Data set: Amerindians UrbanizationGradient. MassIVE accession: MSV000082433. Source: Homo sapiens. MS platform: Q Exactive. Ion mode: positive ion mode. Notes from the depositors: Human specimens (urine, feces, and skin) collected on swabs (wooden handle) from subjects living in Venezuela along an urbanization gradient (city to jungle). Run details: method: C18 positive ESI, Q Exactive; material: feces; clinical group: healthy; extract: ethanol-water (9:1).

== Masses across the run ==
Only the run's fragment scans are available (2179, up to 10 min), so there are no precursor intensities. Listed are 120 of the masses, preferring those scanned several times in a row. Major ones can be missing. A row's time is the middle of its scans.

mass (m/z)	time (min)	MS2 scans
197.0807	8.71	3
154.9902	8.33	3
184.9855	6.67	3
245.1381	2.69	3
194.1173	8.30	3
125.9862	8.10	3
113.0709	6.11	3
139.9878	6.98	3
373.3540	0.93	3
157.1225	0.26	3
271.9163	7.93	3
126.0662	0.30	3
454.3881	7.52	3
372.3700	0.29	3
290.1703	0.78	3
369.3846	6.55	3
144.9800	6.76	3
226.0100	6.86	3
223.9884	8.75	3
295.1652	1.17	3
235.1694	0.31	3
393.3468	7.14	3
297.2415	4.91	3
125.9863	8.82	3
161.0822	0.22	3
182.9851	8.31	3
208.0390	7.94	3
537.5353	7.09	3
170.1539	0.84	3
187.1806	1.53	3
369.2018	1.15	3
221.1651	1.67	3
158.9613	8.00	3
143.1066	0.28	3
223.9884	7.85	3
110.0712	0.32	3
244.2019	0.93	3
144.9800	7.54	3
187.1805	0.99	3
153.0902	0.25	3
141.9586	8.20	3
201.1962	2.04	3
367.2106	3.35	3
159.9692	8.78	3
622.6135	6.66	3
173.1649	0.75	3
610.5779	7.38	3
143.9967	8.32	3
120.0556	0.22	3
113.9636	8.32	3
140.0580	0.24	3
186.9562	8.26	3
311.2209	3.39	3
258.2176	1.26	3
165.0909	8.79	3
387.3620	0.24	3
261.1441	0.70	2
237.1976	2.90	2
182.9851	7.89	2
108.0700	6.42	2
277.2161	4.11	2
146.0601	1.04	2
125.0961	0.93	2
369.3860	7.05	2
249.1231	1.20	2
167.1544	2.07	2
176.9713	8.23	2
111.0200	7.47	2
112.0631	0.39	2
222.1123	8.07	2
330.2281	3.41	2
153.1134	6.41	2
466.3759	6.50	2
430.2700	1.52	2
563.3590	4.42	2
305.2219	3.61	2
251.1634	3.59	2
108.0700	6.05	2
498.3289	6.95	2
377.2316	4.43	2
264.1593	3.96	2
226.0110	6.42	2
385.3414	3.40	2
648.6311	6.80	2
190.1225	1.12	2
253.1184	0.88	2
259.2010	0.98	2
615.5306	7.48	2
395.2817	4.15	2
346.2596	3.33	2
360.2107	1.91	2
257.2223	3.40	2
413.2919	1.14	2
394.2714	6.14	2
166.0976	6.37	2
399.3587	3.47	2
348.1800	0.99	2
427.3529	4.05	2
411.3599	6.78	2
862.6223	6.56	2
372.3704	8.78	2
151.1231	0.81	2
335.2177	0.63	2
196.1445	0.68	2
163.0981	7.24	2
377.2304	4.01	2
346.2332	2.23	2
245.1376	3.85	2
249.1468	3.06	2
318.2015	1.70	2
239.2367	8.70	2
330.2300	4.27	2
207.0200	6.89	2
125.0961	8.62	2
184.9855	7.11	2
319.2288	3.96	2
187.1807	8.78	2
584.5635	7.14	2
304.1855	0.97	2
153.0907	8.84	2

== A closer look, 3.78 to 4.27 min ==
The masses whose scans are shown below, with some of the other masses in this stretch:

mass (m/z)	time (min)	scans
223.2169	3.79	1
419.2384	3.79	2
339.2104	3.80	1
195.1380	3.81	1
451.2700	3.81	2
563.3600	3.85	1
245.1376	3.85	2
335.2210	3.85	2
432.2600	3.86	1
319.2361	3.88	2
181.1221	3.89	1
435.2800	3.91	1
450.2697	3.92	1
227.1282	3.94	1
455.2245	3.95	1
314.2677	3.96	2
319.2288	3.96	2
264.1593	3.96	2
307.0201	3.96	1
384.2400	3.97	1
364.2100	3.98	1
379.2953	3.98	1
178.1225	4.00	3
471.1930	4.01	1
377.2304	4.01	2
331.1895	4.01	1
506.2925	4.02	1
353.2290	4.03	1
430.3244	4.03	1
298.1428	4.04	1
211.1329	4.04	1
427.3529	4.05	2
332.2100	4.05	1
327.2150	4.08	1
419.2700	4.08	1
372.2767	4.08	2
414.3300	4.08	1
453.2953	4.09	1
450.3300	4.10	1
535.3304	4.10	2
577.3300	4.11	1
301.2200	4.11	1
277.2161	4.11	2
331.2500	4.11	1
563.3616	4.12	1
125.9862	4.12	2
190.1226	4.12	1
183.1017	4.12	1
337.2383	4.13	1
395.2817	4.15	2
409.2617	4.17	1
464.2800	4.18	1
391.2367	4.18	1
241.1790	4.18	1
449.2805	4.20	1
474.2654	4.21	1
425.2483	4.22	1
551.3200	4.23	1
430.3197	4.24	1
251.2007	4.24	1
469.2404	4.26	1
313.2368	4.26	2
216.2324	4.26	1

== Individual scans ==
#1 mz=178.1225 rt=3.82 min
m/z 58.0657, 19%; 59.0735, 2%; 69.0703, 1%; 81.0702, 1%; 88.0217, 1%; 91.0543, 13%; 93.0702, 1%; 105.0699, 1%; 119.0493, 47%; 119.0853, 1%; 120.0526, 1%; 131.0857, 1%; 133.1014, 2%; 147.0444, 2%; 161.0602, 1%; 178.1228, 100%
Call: Composition C11H16NO+; not identified further. (p = 1.00).
Chance of each structure for C11H16NO [M]+: (2-formylphenyl)methyl-trimethylazanium, C[N+](C)(C)Cc1ccccc1C=O: 0.16 | trimethyl(phenacyl)azanium, C[N+](C)(C)CC(=O)c1ccccc1: 0.09 | (3-formylphenyl)methyl-trimethylazanium, C[N+](C)(C)Cc1cccc(C=O)c1: 0.06 | something else: 0.69
Fragment ions: 58.0657 C3H8N+ | 91.0543 C7H7+ (C4H9NO lost) | 119.0493 C8H7O+ (C3H9N lost) | 178.1228 C11H16NO+ (precursor)

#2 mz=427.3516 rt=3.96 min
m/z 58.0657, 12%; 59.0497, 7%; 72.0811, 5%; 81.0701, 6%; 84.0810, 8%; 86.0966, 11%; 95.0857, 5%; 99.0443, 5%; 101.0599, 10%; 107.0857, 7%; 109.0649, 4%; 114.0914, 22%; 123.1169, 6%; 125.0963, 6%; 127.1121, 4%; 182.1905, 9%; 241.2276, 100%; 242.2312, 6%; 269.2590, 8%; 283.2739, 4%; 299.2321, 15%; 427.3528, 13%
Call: By mass alone: 123.1169 C9H15+, 107.0857 C8H11+, 95.0857 C7H11+, 86.0966 C5H12N+, 84.0810 C5H10N+, 81.0701 C6H9+, 59.0497 C3H7O+, 58.0657 C3H8N+. Tentative formulas, best first: C24H47N2O4+, score 0.48.

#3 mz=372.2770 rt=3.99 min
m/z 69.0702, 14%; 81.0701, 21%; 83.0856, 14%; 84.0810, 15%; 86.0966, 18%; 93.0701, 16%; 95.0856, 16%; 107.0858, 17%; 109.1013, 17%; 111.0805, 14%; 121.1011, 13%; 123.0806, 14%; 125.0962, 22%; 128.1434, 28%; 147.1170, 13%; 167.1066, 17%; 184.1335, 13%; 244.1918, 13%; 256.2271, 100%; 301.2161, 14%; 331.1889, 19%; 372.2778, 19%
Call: By mass alone: 147.1170 C11H15+, 128.1434 C8H18N+, 109.1013 C8H13+, 107.0858 C8H11+, 95.0856 C7H11+, 93.0701 C7H9+, 86.0966 C5H12N+, 84.0810 C5H10N+, 83.0856 C6H11+, 81.0701 C6H9+, 69.0702 C5H9+.

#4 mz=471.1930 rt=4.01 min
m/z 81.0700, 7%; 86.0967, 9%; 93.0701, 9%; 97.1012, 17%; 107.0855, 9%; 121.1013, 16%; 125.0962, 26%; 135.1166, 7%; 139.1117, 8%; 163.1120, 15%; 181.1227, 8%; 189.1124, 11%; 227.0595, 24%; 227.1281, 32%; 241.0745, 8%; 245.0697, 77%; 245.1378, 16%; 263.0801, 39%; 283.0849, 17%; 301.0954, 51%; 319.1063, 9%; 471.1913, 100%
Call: By mass alone: 135.1166 C10H15+, 107.0855 C8H11+, 97.1012 C7H13+, 93.0701 C7H9+, 86.0967 C5H12N+, 81.0700 C6H9+.

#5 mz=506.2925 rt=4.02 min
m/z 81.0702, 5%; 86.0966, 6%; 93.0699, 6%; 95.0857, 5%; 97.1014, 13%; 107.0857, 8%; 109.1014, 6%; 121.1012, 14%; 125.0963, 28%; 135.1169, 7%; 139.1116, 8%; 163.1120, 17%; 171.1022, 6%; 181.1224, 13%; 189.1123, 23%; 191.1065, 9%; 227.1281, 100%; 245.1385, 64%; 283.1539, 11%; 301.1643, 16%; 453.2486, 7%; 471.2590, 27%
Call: Best ion formula, uncertain: C24H44NO10+. (p = 0.88).
Fragment ions: 81.0702 C6H9+ | 93.0699 C7H9+ | 95.0857 C7H11+ | 97.1014 C7H13+ | 107.0857 C8H11+ | 109.1014 C8H13+ | 125.0963 C8H13O+ | 135.1169 C10H15+ | 139.1116 C9H15O+ | 163.1120 C11H15O+ | 171.1022 C9H15O3+ | 181.1224 C11H17O2+ | 189.1123 C9H17O4+ | 191.1065 C12H15O2+ | 227.1281 C12H19O4+ | 245.1385 C12H21O5+ | 283.1539 C15H23O5+ | 301.1643 C15H25O6+ | 453.2486 C24H37O8+ (2 H2O + NH3 lost) | 471.2590 C24H39O9+ (H2O + NH3 lost)

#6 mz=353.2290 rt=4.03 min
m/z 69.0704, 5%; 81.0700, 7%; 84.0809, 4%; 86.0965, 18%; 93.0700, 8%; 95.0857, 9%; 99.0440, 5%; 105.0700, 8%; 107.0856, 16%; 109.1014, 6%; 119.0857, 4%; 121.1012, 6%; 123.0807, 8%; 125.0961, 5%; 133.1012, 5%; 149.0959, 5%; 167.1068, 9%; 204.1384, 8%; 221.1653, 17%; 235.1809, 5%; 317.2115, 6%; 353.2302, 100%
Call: By mass alone: 133.1012 C10H13+, 119.0857 C9H11+, 109.1014 C8H13+, 107.0856 C8H11+, 105.0700 C8H9+, 95.0857 C7H11+, 93.0700 C7H9+, 86.0965 C5H12N+, 84.0809 C5H10N+, 81.0700 C6H9+, 69.0704 C5H9+. Tentative formulas, best first: C15H33N2O7+, score 0.21.

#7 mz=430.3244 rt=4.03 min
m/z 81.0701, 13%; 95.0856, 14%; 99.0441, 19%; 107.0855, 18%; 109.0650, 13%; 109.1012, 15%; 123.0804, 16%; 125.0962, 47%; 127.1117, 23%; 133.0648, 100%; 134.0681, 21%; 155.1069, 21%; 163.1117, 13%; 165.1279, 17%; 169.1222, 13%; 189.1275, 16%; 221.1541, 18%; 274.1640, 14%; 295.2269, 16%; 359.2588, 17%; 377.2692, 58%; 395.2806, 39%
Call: By mass alone: 165.1279 C11H17O+, 109.1012 C8H13+, 107.0855 C8H11+, 95.0856 C7H11+, 81.0701 C6H9+.

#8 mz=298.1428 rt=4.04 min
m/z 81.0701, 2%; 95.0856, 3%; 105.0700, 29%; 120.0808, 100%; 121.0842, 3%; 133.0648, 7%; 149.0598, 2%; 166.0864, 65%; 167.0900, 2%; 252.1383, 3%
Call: C18H20NO3+; most likely C18H19NO3 as [M+H]+. No structure assigned. (p = 0.98).
Fragment ions: 105.0700 C8H9+ | 120.0808 C8H10N+ | 133.0648 C9H9O+ | 166.0864 C9H12NO2+

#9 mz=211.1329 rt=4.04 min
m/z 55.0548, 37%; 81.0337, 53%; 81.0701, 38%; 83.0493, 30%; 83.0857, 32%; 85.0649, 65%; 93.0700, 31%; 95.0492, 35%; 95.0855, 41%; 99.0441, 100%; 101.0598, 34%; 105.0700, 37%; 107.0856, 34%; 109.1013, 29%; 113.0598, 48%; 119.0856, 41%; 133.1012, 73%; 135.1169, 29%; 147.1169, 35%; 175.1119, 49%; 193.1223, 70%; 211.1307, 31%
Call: Mass differences fit H2O to 193.1223, 2 H2O to 175.1119, CH2O2 + H2O to 147.1169. By mass alone: 147.1169 C11H15+, 135.1169 C10H15+, 133.1012 C10H13+, 119.0856 C9H11+, 109.1013 C8H13+, 107.0856 C8H11+, 105.0700 C8H9+, 95.0855 C7H11+, 93.0700 C7H9+, 83.0857 C6H11+, 83.0493 C5H7O+, 81.0701 C6H9+, 81.0337 C5H5O+, 55.0548 C4H7+.

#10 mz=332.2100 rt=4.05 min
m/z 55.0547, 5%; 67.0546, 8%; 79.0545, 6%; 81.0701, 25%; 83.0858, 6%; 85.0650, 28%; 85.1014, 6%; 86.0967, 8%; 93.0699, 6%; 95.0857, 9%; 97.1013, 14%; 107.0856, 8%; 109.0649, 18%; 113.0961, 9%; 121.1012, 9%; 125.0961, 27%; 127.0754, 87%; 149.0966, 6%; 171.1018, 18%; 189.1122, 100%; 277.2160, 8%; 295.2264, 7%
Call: By mass alone: 107.0856 C8H11+, 97.1013 C7H13+, 95.0857 C7H11+, 93.0699 C7H9+, 86.0967 C5H12N+, 85.1014 C6H13+, 85.0650 C5H9O+, 83.0858 C6H11+, 81.0701 C6H9+, 79.0545 C6H7+, 67.0546 C5H7+, 55.0547 C4H7+.

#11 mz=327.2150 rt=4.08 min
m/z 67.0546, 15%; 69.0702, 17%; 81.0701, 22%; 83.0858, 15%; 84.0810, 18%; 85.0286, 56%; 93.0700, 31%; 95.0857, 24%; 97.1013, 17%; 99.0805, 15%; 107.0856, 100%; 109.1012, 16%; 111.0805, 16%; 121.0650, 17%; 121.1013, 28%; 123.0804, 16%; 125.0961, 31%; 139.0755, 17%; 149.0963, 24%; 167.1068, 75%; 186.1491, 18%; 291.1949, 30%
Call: Mass differences fit 2 H2O to 291.1949. By mass alone: 121.0650 C8H9O+, 109.1012 C8H13+, 107.0856 C8H11+, 97.1013 C7H13+, 95.0857 C7H11+, 93.0700 C7H9+, 85.0286 C4H5O2+, 84.0810 C5H10N+, 83.0858 C6H11+, 81.0701 C6H9+, 69.0702 C5H9+, 67.0546 C5H7+.

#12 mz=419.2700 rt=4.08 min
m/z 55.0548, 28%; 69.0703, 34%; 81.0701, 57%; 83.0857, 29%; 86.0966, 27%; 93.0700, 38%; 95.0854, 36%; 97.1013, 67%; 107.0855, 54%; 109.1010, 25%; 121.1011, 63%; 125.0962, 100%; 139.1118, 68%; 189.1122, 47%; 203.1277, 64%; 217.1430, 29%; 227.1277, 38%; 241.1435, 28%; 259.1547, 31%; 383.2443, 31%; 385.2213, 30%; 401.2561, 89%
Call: By mass alone: 109.1010 C8H13+, 107.0855 C8H11+, 97.1013 C7H13+, 95.0854 C7H11+, 93.0700 C7H9+, 86.0966 C5H12N+, 83.0857 C6H11+, 81.0701 C6H9+, 69.0703 C5H9+, 55.0548 C4H7+.

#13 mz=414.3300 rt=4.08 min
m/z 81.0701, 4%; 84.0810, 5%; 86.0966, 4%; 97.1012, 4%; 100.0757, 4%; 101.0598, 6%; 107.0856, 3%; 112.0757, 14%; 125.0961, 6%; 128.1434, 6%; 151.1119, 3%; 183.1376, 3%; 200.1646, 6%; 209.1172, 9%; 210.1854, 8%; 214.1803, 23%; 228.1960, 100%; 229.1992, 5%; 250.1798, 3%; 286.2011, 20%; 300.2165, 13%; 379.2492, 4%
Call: By mass alone: 128.1434 C8H18N+, 84.0810 C5H10N+.

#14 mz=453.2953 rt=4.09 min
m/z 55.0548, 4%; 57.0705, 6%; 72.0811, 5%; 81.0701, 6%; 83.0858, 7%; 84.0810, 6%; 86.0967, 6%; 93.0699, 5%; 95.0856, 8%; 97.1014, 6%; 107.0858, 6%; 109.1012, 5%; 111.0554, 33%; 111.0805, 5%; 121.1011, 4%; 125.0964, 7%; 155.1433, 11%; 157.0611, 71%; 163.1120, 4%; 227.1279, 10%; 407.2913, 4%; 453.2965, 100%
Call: Composition C24H41N2O6+; not identified further. (p = 0.92).
Fragment ions: 55.0548 C4H7+ | 57.0705 C4H9+ | 72.0811 C4H10N+ | 81.0701 C6H9+ | 83.0858 C6H11+ | 84.0810 C5H10N+ | 86.0967 C5H12N+ | 93.0699 C7H9+ | 95.0856 C7H11+ | 97.1014 C7H13+ | 107.0858 C8H11+ | 109.1012 C8H13+ | 111.0554 C5H7N2O+ | 111.0805 C7H11O+ | 125.0964 C8H13O+ | 155.1433 C10H19O+ | 157.0611 C6H9N2O3+ | 163.1120 C11H15O+ | 227.1279 C12H19O4+ | 407.2913 C23H39N2O4+ (CH2O2 lost) | 453.2965 C24H41N2O6+ (precursor)

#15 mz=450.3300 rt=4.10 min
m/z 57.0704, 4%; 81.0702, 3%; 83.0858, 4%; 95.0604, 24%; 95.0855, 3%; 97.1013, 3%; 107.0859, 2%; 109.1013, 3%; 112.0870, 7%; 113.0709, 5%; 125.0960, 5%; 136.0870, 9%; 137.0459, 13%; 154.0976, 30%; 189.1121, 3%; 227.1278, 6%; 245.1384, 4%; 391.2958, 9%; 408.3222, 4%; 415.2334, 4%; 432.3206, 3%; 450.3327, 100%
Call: Best ion formula, uncertain: C25H44N3O4+. (p = 0.59).
Fragment ions: 57.0704 C4H9+ | 81.0702 C6H9+ | 83.0858 C6H11+ | 95.0604 C5H7N2+ | 95.0855 C7H11+ | 97.1013 C7H13+ | 107.0859 C8H11+ | 109.1013 C8H13+ | 112.0870 C5H10N3+ | 113.0709 C5H9N2O+ | 125.0960 C8H13O+ | 136.0870 C7H10N3+ | 154.0976 C7H12N3O+ | 189.1121 C9H17O4+ | 227.1278 C12H19O4+ | 391.2958 C23H39N2O3+ (C2H5NO lost) | 408.3222 C23H42N3O3+ (C2H2O lost) | 432.3206 C25H42N3O3+ (H2O lost) | 450.3327 C25H44N3O4+ (precursor)

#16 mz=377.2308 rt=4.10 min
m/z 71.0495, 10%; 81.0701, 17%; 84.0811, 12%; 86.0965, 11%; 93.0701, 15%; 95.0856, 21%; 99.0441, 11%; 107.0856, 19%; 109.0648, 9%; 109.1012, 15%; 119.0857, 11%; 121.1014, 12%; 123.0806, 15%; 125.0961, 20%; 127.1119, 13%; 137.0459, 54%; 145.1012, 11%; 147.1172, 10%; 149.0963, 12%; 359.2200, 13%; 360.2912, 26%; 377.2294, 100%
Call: Mass differences fit H2O to 359.2200. By mass alone: 147.1172 C11H15+, 145.1012 C11H13+, 119.0857 C9H11+, 109.1012 C8H13+, 107.0856 C8H11+, 95.0856 C7H11+, 93.0701 C7H9+, 86.0965 C5H12N+, 84.0811 C5H10N+, 81.0701 C6H9+, 71.0495 C4H7O+.

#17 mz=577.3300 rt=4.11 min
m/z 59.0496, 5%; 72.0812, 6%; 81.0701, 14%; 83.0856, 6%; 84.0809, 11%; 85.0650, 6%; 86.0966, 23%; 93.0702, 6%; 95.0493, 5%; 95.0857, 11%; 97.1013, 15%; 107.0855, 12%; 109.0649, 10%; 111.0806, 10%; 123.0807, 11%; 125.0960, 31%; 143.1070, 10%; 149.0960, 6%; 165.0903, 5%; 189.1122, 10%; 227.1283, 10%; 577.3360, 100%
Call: By mass alone: 143.1070 C8H15O2+, 107.0855 C8H11+, 97.1013 C7H13+, 95.0857 C7H11+, 93.0702 C7H9+, 86.0966 C5H12N+, 84.0809 C5H10N+, 83.0856 C6H11+, 81.0701 C6H9+, 72.0812 C4H10N+, 59.0496 C3H7O+. Tentative formulas, best first: C31H49N2O6S+, score 0.20.

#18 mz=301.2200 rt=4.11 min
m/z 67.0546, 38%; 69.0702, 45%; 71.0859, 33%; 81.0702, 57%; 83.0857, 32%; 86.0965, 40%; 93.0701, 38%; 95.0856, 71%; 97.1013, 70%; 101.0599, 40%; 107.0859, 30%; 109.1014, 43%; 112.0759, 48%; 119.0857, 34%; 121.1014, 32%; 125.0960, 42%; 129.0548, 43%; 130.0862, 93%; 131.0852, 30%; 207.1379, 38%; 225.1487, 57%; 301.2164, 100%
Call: By mass alone: 109.1014 C8H13+, 97.1013 C7H13+, 95.0856 C7H11+, 93.0701 C7H9+, 86.0965 C5H12N+, 83.0857 C6H11+, 81.0702 C6H9+, 71.0859 C5H11+, 69.0702 C5H9+, 67.0546 C5H7+.

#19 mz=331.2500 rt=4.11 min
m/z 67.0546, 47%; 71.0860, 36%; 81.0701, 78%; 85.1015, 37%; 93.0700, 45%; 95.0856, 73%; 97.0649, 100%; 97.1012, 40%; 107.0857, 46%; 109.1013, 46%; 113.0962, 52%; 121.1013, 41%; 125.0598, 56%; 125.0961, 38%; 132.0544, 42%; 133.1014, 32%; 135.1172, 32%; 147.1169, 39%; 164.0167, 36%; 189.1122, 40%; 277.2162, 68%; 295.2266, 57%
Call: By mass alone: 109.1013 C8H13+, 107.0857 C8H11+, 97.1012 C7H13+, 95.0856 C7H11+, 93.0700 C7H9+, 85.1015 C6H13+, 81.0701 C6H9+, 71.0860 C5H11+, 67.0546 C5H7+. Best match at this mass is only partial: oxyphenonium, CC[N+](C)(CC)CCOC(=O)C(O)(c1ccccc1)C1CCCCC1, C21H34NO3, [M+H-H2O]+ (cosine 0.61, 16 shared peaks).

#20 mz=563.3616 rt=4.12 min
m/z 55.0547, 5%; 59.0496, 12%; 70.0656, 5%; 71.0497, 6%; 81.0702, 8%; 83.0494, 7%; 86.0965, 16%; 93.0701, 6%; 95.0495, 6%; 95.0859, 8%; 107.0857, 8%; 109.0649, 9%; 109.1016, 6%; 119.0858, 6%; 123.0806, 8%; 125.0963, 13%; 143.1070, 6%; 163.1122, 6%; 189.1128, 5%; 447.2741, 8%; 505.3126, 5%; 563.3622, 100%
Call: By mass alone: 163.1122 C11H15O+, 143.1070 C8H15O2+, 119.0858 C9H11+, 109.1016 C8H13+, 107.0857 C8H11+, 95.0859 C7H11+, 95.0495 C6H7O+, 93.0701 C7H9+, 86.0965 C5H12N+, 83.0494 C5H7O+, 81.0702 C6H9+, 71.0497 C4H7O+, 70.0656 C4H8N+, 59.0496 C3H7O+, 55.0547 C4H7+.

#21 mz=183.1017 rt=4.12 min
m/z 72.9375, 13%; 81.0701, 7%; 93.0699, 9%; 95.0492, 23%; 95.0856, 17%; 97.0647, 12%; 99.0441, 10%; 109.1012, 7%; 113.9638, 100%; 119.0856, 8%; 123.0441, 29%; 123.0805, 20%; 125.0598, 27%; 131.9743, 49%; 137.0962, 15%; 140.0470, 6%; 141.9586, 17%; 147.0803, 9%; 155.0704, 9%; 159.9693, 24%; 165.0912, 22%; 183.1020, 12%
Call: C10H15O3+; most likely C10H14O3 as [M+H]+. No structure assigned. Much of the strong signal is not assigned to this ion.

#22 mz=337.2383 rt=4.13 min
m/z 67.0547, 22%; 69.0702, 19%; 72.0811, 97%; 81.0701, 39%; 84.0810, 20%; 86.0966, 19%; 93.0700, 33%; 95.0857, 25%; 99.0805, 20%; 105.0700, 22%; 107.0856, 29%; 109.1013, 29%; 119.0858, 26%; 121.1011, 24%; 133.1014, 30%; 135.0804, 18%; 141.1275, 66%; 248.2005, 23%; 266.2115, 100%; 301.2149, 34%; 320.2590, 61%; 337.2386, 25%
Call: By mass alone: 133.1014 C10H13+, 119.0858 C9H11+, 109.1013 C8H13+, 107.0856 C8H11+, 105.0700 C8H9+, 95.0857 C7H11+, 93.0700 C7H9+, 86.0966 C5H12N+, 84.0810 C5H10N+, 81.0701 C6H9+, 72.0811 C4H10N+, 69.0702 C5H9+, 67.0547 C5H7+.

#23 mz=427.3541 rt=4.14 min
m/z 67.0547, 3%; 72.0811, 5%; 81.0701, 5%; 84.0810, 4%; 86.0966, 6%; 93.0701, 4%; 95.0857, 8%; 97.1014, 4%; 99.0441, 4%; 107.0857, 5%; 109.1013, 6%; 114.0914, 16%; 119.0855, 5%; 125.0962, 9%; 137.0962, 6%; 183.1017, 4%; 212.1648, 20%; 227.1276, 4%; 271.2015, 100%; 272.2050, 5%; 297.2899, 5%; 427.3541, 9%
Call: By mass alone: 109.1013 C8H13+, 107.0857 C8H11+, 95.0857 C7H11+, 86.0966 C5H12N+, 72.0811 C4H10N+. Tentative formulas, best first: C24H47N2O4+, score 0.36.

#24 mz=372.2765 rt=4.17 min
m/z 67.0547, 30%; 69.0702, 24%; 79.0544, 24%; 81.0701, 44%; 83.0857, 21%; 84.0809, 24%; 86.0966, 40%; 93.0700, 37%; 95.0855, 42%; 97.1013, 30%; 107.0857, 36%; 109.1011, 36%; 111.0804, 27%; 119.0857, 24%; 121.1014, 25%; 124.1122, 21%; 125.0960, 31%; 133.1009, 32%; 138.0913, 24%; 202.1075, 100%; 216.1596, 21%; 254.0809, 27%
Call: Best ion formula, uncertain: C20H38NO5+. A better scan would help confirm this. (p = 0.57).
Fragment ions: 67.0547 C5H7+ | 69.0702 C5H9+ | 79.0544 C6H7+ | 81.0701 C6H9+ | 83.0857 C6H11+ | 84.0809 C5H10N+ | 86.0966 C5H12N+ | 93.0700 C7H9+ | 95.0855 C7H11+ | 97.1013 C7H13+ | 107.0857 C8H11+ | 109.1011 C8H13+ | 111.0804 C7H11O+ | 119.0857 C9H11+ | 124.1122 C8H14N+ | 125.0960 C8H13O+ | 133.1009 C10H13+ | 138.0913 C8H12NO+ | 202.1075 C9H16NO4+ | 216.1596 C11H22NO3+

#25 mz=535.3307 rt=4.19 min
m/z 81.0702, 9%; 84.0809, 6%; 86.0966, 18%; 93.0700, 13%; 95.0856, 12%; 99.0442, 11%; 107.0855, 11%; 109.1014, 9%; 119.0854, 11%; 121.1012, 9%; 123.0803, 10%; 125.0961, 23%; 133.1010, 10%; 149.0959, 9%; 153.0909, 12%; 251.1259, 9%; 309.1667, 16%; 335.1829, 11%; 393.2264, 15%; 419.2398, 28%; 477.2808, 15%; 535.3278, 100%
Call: By mass alone: 133.1010 C10H13+, 119.0854 C9H11+, 109.1014 C8H13+, 107.0855 C8H11+, 95.0856 C7H11+, 93.0700 C7H9+, 86.0966 C5H12N+, 84.0809 C5H10N+, 81.0702 C6H9+.

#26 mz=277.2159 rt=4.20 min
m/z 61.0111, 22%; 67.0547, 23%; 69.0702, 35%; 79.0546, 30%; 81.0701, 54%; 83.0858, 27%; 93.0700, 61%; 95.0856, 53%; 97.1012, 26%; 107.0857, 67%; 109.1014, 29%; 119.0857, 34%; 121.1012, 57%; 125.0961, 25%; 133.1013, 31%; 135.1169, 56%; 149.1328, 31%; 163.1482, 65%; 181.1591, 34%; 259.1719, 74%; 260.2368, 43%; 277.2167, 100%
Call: Composition C18H29O2+; not identified further. (p = 1.00).
Fragment ions: 67.0547 C5H7+ | 69.0702 C5H9+ | 79.0546 C6H7+ | 81.0701 C6H9+ | 83.0858 C6H11+ | 93.0700 C7H9+ | 95.0856 C7H11+ | 97.1012 C7H13+ | 107.0857 C8H11+ | 109.1014 C8H13+ | 119.0857 C9H11+ | 125.0961 C8H13O+ | 133.1013 C10H13+ | 135.1169 C10H15+ | 149.1328 C11H17+ | 163.1482 C12H19+ | 181.1591 C12H21O+ (C6H8O lost) | 277.2167 C18H29O2+ (precursor)

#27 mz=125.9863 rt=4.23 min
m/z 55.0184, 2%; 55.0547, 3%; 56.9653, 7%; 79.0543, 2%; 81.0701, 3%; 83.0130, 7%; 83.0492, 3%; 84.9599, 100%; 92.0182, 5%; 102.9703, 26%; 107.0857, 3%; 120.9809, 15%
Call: Likely calcium adduct ion: CaC3H4NO2+. (p = 0.65)

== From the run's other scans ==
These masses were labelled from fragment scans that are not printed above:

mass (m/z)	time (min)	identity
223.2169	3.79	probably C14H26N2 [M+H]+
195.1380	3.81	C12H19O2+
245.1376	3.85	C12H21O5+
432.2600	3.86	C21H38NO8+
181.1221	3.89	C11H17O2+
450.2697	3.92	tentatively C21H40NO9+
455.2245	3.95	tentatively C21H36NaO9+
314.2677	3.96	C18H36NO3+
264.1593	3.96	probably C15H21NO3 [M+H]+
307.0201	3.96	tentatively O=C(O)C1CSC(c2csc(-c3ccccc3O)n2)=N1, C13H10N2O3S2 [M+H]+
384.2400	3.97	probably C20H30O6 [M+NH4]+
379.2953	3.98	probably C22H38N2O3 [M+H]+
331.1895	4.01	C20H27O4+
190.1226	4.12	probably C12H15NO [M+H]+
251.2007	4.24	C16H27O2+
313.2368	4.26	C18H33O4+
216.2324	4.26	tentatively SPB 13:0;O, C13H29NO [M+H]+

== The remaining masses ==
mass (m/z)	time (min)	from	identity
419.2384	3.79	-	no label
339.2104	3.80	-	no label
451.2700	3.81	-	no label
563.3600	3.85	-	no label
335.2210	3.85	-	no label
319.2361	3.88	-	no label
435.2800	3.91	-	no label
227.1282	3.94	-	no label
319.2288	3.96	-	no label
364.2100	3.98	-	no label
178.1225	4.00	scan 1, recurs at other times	C11H16NO+ (perhaps background, or a peak's tail)
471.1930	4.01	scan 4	no label
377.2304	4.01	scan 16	no label
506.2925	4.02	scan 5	tentatively C24H44NO10+
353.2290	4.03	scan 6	no label
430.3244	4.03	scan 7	no label
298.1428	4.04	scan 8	probably C18H19NO3 [M+H]+
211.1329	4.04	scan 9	no label
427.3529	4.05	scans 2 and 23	no label
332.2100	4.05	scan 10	no label
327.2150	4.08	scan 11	no label
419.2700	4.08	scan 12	no label
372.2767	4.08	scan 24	tentatively C20H38NO5+
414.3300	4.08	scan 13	no label
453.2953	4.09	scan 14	C24H41N2O6+
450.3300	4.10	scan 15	tentatively C25H44N3O4+
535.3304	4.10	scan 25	no label
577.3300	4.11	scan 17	no label
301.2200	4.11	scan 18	no label
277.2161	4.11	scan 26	C18H29O2+
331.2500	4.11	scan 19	no label
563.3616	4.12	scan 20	no label
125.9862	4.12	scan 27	probably a calcium adduct ion
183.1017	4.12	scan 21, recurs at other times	probably C10H14O3 [M+H]+ (the spectrum may be mixed) (perhaps background, or a peak's tail)
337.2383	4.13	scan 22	no label
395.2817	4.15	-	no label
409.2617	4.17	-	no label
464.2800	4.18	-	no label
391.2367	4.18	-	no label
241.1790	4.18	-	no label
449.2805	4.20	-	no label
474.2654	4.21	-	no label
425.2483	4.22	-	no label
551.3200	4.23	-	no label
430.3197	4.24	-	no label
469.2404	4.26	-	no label